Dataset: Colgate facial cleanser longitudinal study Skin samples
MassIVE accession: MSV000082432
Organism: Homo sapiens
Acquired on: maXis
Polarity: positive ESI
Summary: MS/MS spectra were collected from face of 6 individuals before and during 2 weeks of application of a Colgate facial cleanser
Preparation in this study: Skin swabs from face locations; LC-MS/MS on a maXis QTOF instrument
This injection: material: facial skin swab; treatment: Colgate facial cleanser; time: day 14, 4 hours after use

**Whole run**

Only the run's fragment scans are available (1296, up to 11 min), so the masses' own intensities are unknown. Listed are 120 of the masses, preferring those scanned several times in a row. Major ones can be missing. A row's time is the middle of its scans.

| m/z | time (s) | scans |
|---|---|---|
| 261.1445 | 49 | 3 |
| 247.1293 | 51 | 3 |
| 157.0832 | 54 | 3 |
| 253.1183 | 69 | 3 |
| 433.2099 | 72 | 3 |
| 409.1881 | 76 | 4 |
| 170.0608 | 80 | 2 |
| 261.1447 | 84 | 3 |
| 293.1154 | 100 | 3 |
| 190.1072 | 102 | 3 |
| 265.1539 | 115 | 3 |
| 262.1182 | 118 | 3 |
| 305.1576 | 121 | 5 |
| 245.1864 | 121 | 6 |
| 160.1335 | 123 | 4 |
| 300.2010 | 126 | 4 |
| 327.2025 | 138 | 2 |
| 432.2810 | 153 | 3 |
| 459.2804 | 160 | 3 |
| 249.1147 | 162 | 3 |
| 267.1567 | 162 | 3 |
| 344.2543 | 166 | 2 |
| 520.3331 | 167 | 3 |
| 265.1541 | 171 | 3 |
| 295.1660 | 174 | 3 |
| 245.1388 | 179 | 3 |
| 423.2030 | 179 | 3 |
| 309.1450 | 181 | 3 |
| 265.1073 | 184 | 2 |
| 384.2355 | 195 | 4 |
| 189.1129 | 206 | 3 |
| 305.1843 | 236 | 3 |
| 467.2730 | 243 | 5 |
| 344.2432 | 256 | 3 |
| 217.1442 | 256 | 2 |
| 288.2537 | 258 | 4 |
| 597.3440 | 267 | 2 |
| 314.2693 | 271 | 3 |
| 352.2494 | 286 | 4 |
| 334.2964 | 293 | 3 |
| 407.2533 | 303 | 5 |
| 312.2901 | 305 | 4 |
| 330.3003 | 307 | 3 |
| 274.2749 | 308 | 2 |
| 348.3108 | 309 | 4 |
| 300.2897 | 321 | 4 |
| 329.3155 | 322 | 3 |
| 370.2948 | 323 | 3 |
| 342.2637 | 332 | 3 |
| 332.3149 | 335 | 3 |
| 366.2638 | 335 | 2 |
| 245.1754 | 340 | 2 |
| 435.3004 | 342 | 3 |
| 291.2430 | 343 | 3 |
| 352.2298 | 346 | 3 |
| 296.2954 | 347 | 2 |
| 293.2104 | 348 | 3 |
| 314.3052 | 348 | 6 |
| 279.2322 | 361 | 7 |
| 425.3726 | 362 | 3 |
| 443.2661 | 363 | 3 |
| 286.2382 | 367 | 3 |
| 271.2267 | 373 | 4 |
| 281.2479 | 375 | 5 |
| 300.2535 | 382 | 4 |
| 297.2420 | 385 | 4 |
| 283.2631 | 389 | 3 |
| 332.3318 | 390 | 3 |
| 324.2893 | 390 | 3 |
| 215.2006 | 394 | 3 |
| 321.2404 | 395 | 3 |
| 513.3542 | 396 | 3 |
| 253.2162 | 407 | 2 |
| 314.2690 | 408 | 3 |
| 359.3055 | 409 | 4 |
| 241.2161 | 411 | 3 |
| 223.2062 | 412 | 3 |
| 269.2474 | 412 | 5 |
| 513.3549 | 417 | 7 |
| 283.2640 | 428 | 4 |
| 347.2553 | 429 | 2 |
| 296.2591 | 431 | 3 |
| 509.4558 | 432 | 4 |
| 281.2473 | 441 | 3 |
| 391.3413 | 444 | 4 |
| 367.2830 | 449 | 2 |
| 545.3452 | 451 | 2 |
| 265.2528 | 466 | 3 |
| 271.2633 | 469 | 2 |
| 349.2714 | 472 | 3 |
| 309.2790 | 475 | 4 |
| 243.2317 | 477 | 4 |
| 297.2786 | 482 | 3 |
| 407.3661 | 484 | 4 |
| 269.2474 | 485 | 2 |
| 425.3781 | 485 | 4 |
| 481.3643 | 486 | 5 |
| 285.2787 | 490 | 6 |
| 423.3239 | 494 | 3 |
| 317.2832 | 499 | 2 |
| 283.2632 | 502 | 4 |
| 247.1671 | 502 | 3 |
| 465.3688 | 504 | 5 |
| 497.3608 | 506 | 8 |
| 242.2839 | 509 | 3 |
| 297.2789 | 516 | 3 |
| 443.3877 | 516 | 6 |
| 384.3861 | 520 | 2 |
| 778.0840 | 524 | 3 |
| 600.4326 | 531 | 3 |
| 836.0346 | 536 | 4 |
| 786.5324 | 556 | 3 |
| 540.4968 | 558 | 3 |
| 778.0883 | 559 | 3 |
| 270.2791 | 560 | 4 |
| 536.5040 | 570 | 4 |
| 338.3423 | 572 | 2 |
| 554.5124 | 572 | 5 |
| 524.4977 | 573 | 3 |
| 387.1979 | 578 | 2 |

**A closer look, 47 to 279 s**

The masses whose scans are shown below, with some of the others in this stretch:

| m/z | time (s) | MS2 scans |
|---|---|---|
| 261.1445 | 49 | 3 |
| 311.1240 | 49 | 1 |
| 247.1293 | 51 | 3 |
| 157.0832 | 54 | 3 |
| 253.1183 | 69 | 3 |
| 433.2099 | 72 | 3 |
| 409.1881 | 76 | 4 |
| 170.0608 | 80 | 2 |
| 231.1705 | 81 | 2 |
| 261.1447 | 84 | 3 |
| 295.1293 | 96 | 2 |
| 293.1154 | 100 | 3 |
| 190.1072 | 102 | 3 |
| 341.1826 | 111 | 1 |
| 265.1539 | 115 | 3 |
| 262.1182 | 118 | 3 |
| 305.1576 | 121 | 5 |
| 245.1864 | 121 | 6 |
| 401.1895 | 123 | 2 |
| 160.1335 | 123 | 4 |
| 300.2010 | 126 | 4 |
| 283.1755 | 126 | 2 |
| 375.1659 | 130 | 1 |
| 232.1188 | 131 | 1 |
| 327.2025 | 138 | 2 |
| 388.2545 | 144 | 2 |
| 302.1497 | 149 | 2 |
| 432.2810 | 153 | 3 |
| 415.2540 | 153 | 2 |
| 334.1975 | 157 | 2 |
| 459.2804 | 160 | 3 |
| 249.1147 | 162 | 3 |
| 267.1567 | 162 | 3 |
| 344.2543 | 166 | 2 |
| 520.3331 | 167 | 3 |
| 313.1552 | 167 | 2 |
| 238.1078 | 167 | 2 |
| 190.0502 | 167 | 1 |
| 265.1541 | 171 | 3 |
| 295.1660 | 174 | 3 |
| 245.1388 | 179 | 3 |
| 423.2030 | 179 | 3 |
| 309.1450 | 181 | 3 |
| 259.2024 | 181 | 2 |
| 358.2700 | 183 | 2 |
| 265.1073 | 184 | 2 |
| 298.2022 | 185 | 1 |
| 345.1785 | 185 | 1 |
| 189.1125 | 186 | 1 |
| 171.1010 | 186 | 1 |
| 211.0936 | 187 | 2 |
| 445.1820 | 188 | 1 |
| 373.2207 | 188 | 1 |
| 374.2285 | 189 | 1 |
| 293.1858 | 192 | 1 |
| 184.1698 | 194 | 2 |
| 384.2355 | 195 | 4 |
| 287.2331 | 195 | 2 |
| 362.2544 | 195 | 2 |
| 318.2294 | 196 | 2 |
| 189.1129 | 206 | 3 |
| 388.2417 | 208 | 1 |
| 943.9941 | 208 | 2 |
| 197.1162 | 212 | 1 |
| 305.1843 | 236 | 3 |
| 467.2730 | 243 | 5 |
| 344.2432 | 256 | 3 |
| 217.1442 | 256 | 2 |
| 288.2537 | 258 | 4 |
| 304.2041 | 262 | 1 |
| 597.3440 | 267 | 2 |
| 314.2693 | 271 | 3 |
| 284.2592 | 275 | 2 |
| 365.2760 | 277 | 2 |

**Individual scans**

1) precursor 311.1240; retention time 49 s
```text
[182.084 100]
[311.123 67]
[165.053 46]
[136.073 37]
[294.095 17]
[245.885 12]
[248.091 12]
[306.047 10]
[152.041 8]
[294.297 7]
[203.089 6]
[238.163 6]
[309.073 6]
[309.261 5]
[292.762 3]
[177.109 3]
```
[M+H]+ of C14H18N2O6: Glutamyltyrosine, NC(CCC(=O)NC(Cc1ccc(O)cc1)C(=O)O)C(=O)O. (p = 0.97). Class: Carboxylic acids and derivatives.
Annotated peaks: 165.053 C9H9O3+; 248.091 C13H14NO4+ (loss of CH5NO2); 294.095 C14H16NO6+ (loss of NH3); 311.123 precursor
Ranked candidates for C14H18N2O6 [M+H]+: Glutamyltyrosine, NC(CCC(=O)NC(Cc1ccc(O)cc1)C(=O)O)C(=O)O: 97%; none of these: 3%

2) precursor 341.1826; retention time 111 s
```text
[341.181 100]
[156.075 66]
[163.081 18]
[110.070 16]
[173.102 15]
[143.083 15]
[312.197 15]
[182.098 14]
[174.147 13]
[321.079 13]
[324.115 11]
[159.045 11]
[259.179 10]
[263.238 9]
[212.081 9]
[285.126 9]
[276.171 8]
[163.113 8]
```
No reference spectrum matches. No formula scored well. Fragments with one fitting formula: 173.102 C6H13N4O2+, 163.113 C11H15O+.

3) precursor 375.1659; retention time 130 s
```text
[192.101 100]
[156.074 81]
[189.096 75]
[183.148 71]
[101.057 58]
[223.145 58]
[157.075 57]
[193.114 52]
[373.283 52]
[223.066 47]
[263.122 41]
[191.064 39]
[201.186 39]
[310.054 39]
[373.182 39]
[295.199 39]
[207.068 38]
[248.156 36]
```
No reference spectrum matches. No formula scored well. Neutral losses: HPO3 to 295.199.

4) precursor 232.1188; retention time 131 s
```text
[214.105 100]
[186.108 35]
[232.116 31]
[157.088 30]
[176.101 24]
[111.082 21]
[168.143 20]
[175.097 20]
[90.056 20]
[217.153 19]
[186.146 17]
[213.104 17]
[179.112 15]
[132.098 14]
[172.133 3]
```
Ion formula probably C10H18NO5+.

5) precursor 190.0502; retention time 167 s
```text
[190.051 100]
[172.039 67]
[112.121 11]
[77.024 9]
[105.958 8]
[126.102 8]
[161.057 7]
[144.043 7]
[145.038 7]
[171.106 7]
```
Likely formula C10H7NO3 ([M+H]+, ion C10H8NO3+). (p = 0.99).
Annotated peaks: 144.043 C9H6NO+ (loss of CH2O2); 172.039 C10H6NO2+ (loss of H2O); 190.051 precursor
Ranked candidates for C10H7NO3 [M+H]+: 4-oxo-1H-quinoline-3-carboxylic acid, O=C(O)c1cnc2ccccc2c1O: 35%; O=C(O)c1cc2ccccc2[nH]c1=O: 7%; none of these: 58%

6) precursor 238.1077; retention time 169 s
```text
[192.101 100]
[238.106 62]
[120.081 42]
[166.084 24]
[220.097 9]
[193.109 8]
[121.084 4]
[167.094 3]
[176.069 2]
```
Composition C12H16NO4+; not identified further. (p = 1.00).
Annotated peaks: 120.081 C8H10N+; 192.101 C11H14NO2+ (loss of CH2O2); 220.097 C12H14NO3+ (loss of H2O); 238.106 precursor

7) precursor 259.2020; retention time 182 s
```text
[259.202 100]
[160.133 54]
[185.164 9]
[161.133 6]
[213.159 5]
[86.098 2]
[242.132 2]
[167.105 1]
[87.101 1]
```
Likely formula C13H26N2O3 ([M+H]+, ion C13H27N2O3+). (p = 0.95). Class: Carboxylic acids and derivatives.
Annotated peaks: 160.133 C8H18NO2+ (loss of C5H9NO); 161.133 C12H17+; 185.164 C10H21N2O+ (loss of C3H6O2); 213.159 C11H21N2O2+ (loss of C2H6O); 259.202 precursor

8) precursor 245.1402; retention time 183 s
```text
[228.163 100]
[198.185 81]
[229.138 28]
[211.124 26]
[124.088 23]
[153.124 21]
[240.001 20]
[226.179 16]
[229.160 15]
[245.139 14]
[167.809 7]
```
Ion formula probably C13H17N4O+. A better scan would help confirm this. Much of the strong signal is not assigned to this ion.

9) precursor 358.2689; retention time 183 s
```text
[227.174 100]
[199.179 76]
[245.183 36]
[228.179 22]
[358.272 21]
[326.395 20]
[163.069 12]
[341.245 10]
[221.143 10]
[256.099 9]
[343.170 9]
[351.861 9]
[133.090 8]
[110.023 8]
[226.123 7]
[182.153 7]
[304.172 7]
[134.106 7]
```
Likely formula C18H35N3O4 ([M+H]+, ion C18H36N3O4+). (p = 0.80).
Annotated peaks: 110.023 C5H4NO2+; 182.153 C11H20NO+; 199.179 C11H23N2O+; 227.174 C12H23N2O2+; 341.245 C18H33N2O4+ (loss of NH3); 358.272 precursor
Ranked candidates for C18H35N3O4 [M+H]+: Leu-leu-leu, CC(C)CC(N)C(=O)NC(CC(C)C)C(=O)NC(CC(C)C)C(=O)O: 15%; Ile-Leu-Leu, CCC(C)C(N)C(=O)NC(CC(C)C)C(=O)NC(CC(C)C)C(=O)O: 14%; Ile-Ile-Ile, CCC(C)C(N)C(=O)NC(C(=O)NC(C(=O)O)C(C)CC)C(C)CC: 7%; Leu-Ile-Ile, CCC(C)C(NC(=O)C(NC(=O)C(N)CC(C)C)C(C)CC)C(=O)O: 6%; Leu-Leu-Ile, CCC(C)C(NC(=O)C(CC(C)C)NC(=O)C(N)CC(C)C)C(=O)O: 5%; none of these: 53%

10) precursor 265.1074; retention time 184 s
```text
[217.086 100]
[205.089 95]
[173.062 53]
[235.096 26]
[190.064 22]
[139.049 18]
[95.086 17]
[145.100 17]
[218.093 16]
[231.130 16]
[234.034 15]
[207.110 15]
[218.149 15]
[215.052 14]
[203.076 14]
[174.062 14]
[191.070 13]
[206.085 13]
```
Ion formula probably C14H17O5+.

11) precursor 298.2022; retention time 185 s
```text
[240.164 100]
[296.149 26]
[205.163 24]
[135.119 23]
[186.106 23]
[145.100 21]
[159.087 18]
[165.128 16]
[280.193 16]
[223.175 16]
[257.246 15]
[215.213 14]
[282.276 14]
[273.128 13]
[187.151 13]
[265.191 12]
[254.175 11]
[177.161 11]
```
Composition C16H28NO4+; not identified further. A better scan would help confirm this. Much of the strong signal is not assigned to this ion.

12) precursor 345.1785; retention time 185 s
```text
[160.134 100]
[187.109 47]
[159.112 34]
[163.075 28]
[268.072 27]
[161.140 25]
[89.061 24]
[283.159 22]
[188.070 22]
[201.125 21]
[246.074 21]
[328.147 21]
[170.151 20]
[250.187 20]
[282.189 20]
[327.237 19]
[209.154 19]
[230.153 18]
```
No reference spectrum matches. No formula scored well. Fragments with one fitting formula: 160.134 C8H18NO2+.

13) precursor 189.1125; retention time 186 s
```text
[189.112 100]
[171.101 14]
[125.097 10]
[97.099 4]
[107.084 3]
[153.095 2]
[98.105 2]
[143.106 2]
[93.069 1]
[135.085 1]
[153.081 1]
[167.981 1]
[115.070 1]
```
Azelaic acid, C9H16O4, [M+H]+, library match (level 2). SMILES C(CCCCC(=O)O)CCC(=O)O Lipid shorthand: FA 9:1;O2.
Annotated peaks: 107.084 C8H11+; 125.097 C8H13O+ (loss of CH2O2 + H2O); 143.106 C8H15O2+ (loss of CH2O2); 171.101 C9H15O3+ (loss of H2O); 189.112 precursor

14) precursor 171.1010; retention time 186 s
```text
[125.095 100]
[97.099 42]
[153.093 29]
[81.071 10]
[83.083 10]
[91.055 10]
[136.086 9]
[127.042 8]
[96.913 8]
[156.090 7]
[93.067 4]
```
Appears at about the same time as scan 13, and together they fit one molecule, C9H16O4, as [M+H]+ there and [M+H-H2O]+ here. So this ion is probably C9H15O3+.
Annotated peaks: 91.055 C7H7+; 125.095 C8H13O+ (loss of CH2O2)

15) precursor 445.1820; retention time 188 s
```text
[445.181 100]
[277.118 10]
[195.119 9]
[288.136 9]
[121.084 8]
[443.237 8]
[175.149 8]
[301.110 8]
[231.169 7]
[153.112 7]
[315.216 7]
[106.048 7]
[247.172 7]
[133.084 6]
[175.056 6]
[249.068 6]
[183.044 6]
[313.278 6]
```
Ion formula probably C22H30NaO8+. A better scan would help confirm this.

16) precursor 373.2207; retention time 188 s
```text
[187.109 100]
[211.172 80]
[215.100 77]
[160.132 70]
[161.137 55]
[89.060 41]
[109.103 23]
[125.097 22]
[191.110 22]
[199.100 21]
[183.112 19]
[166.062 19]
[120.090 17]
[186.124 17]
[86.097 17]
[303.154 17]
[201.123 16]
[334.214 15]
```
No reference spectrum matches. No formula scored well. Fragments with one fitting formula: 89.060 C4H9O2+, 86.097 C5H12N+. Commonly read as 89.060 (polyethylene glycol unit), 86.097 (leucine or isoleucine immonium), though other structures fit.

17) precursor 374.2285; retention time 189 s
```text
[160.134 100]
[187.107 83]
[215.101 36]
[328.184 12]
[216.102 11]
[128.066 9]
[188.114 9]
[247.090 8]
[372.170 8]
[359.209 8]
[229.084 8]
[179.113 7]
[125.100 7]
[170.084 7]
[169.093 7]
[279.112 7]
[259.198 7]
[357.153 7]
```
Likely formula C17H31N3O6 ([M+H]+, ion C17H32N3O6+). (p = 0.78).
Annotated peaks: 160.134 C8H18NO2+; 187.107 C8H15N2O3+; 215.101 C9H15N2O4+; 328.184 C15H26N3O5+ (loss of C2H6O)
Ranked candidates for C17H31N3O6 [M+H]+: CCOC(=O)C(NC(=O)C(NC(=O)C(N)CC(=O)O)C(C)C)C(C)CC (in silico): 10%; CCOC(=O)C(NC(=O)C(CC(=O)O)NC(=O)C(N)C(C)C)C(C)CC (in silico): 6%; COC(=O)CCC(NC(=O)C(C)N)C(=O)NCCCCCCOC(C)=O: 4%; none of these: 80%

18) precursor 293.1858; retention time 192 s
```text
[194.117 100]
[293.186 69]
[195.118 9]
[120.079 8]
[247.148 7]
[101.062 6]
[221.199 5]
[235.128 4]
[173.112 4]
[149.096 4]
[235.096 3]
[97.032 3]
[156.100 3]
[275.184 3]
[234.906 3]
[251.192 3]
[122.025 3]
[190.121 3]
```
Likely formula C16H24N2O3 ([M+H]+, ion C16H25N2O3+). (p = 0.93).
Annotated peaks: 194.117 C11H16NO2+ (loss of C5H9NO); 293.186 precursor

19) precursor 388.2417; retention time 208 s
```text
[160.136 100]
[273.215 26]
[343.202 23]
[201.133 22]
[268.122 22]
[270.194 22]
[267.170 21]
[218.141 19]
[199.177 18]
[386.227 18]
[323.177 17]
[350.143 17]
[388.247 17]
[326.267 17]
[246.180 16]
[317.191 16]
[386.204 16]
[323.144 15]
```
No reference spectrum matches. No formula scored well.

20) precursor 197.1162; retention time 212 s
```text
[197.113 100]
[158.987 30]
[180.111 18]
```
Ion formula probably C9H18NaO3+. Another ion of the same compound would help confirm this.

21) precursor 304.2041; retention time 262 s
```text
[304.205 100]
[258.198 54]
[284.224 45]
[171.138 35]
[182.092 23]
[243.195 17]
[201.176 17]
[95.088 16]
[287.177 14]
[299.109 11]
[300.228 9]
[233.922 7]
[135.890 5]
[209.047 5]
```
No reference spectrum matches. No formula scored well. Neutral losses: NH3 to 287.177, CH2O2 to 258.198.

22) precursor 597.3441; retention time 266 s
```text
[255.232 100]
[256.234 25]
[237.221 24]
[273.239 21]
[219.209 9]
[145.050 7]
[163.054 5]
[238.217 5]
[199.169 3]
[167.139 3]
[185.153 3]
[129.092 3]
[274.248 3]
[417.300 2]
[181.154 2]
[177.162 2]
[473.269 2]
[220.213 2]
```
Ion formula probably C28H53O13+. A better scan would help confirm this. (p = 0.89).
Annotated peaks: 145.050 C6H9O4+; 163.054 C13H7+; 219.209 C16H27+; 237.221 C16H29O+; 255.232 C16H31O2+
Ranked candidates for C28H52O13 [M+H]+: COC(=O)CCCCCCCCCCCCCCOC1OC(CO)C(OC2OC(CO)C(O)C(O)C2O)C(O)C1O: 11%; CC(CCCCCCCCCCCCCC(=O)O)OC1OC(CO)C(O)C(O)C1OC1OC(CO)C(O)C(O)C1O: 9%; COC(=O)CCCCCCCCCCCCCCOC1OC(COC2OC(CO)C(O)C(O)C2O)C(O)C(O)C1O: 8%; O=C(O)CCCCCCCCCCCCCCCOC1OC(CO)C(O)C(O)C1OC1OC(CO)C(O)C(O)C1O: 5%; CCCCCCCC(O)C(CCCCCC)C(=O)OCC1OC(OC2OC(CO)C(O)C(O)C2O)C(O)C(O)C1O: 4%; none of these: 63%

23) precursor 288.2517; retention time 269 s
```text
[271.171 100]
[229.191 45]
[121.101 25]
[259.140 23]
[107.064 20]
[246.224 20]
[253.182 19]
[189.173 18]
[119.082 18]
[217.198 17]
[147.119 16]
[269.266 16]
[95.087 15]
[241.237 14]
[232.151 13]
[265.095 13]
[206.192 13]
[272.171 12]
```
Ion formula probably C16H34NO3+. A better scan would help confirm this. Much of the strong signal is not assigned to this ion.

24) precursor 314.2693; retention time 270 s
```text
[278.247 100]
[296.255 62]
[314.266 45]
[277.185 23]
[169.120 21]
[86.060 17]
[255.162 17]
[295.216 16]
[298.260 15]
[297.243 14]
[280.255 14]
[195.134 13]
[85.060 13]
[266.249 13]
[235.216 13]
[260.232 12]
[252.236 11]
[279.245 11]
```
Composition C18H36NO3+; not identified further.

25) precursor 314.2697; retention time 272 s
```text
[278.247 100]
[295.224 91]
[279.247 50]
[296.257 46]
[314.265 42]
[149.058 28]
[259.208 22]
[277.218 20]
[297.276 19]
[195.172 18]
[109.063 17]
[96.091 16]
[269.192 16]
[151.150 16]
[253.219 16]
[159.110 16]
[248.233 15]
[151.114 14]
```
Ion formula probably C18H36NO3+. Much of the strong signal is not assigned to this ion.

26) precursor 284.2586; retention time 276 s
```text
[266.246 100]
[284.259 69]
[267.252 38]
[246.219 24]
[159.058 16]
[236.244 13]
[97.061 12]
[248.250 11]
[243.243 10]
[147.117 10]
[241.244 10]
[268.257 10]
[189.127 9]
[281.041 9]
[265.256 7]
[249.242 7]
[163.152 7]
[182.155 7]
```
Likely formula C17H33NO2 ([M+H]+, ion C17H34NO2+).

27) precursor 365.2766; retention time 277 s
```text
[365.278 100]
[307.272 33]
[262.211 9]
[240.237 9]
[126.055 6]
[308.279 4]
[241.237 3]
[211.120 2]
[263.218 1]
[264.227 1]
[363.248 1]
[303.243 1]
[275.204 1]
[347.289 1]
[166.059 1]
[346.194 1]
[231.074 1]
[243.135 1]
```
Lauramidopropyl betaine, CCCCCCCCCCCC(=O)NCCC[N+](C)(C)CC(=O)[O-] or a close isomer (C19H38N2O3, [M+Na]+). A better scan would help confirm this. (p = 0.93).
Annotated peaks: 126.055 C6H8NO2+; 365.278 precursor

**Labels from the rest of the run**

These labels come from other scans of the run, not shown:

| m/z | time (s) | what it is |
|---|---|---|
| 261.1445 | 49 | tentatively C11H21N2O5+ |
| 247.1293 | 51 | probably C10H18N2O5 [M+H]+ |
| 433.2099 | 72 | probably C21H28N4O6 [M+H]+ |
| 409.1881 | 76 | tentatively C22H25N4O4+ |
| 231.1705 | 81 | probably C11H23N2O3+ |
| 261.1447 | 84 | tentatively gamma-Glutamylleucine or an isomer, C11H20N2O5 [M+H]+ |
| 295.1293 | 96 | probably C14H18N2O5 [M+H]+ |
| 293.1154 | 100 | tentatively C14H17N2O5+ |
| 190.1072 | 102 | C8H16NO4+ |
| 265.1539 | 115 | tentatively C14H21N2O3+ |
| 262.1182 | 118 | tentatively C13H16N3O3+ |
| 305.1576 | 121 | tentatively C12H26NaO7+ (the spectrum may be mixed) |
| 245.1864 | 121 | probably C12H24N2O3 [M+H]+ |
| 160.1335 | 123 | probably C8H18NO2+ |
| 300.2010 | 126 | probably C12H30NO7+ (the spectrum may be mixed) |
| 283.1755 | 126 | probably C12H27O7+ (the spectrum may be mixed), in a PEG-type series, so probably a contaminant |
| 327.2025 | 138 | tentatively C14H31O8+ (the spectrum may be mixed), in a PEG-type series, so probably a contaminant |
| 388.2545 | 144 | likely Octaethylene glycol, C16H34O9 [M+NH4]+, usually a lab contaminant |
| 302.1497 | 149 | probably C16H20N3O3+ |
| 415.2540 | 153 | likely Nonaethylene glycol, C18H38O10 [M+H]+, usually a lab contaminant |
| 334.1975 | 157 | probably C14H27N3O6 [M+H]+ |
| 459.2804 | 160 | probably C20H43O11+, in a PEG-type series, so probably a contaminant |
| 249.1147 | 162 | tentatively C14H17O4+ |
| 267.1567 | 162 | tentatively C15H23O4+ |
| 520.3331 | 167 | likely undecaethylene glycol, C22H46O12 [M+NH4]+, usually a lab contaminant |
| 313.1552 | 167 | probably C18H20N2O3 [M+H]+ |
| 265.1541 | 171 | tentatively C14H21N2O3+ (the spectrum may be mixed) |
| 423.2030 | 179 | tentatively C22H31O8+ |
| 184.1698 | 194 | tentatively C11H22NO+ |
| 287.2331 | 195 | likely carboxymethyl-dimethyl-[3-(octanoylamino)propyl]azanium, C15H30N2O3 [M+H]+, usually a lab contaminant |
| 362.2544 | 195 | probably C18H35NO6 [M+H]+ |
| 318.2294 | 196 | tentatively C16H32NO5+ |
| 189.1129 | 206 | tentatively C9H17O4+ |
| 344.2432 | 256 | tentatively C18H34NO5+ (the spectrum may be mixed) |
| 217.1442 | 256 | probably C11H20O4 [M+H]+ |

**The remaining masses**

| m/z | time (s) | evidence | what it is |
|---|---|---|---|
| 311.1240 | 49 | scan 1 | Glutamyltyrosine, C14H18N2O6 [M+H]+ |
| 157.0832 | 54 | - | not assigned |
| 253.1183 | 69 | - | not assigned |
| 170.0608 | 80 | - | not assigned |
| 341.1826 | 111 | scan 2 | not assigned |
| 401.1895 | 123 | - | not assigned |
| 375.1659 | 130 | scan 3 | not assigned |
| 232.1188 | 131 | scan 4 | tentatively C10H18NO5+ |
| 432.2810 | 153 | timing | probably [M+NH4]+ of the molecule that gives 415.2540 (likely Nonaethylene glycol), usually a lab contaminant |
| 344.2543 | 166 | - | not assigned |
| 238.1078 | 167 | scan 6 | C12H16NO4+ |
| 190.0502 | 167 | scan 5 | probably C10H7NO3 [M+H]+ |
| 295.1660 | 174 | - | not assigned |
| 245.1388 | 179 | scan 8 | tentatively C13H17N4O+ (the spectrum may be mixed) |
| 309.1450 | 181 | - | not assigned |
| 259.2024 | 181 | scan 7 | probably C13H26N2O3 [M+H]+ |
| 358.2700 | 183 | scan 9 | probably C18H35N3O4 [M+H]+ |
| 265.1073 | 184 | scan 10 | tentatively C14H17O5+ |
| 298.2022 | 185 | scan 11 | probably C16H28NO4+ (the spectrum may be mixed) |
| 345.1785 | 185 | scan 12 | not assigned |
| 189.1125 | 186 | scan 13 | putatively Azelaic acid, C9H16O4 [M+H]+ |
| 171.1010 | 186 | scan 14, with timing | probably [M+H-H2O]+ of the molecule that gives 189.1125 (putatively Azelaic acid) |
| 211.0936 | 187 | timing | probably [M+Na]+ of the molecule that gives 189.1125 (putatively Azelaic acid) |
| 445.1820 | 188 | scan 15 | tentatively C22H30NaO8+ |
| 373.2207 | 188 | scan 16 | not assigned |
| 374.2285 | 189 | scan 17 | probably C17H31N3O6 [M+H]+ |
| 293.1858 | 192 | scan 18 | probably C16H24N2O3 [M+H]+ |
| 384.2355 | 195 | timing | probably [M+Na]+ of the molecule that gives 362.2544 (C18H35NO6) |
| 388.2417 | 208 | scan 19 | not assigned |
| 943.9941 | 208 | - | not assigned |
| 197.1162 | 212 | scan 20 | tentatively C9H18NaO3+ |
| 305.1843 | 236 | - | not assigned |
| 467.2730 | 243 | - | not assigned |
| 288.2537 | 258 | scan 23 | tentatively C16H34NO3+ (the spectrum may be mixed) |
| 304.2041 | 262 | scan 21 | not assigned |
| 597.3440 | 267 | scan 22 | tentatively C28H53O13+ |
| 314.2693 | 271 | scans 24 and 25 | probably C18H36NO3+ |
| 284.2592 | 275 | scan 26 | probably C17H33NO2 [M+H]+ |
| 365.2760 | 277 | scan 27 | likely Lauramidopropyl betaine or an isomer, C19H38N2O3 [M+Na]+, usually a lab contaminant |

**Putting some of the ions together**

- At 153 s, 2 masses probably come from one molecule, likely Nonaethylene glycol (C18H38O10), usually a lab contaminant: 415.2540 [M+H]+ and 432.2810 [M+NH4]+.
- At 186 s, 3 masses probably come from one molecule, putatively Azelaic acid (C9H16O4): 189.1125 [M+H]+, 211.0936 [M+Na]+ and 171.1010 [M+H-H2O]+.
- At 195 s, 2 masses probably come from one molecule, C18H35NO6: 362.2544 [M+H]+ and 384.2355 [M+Na]+.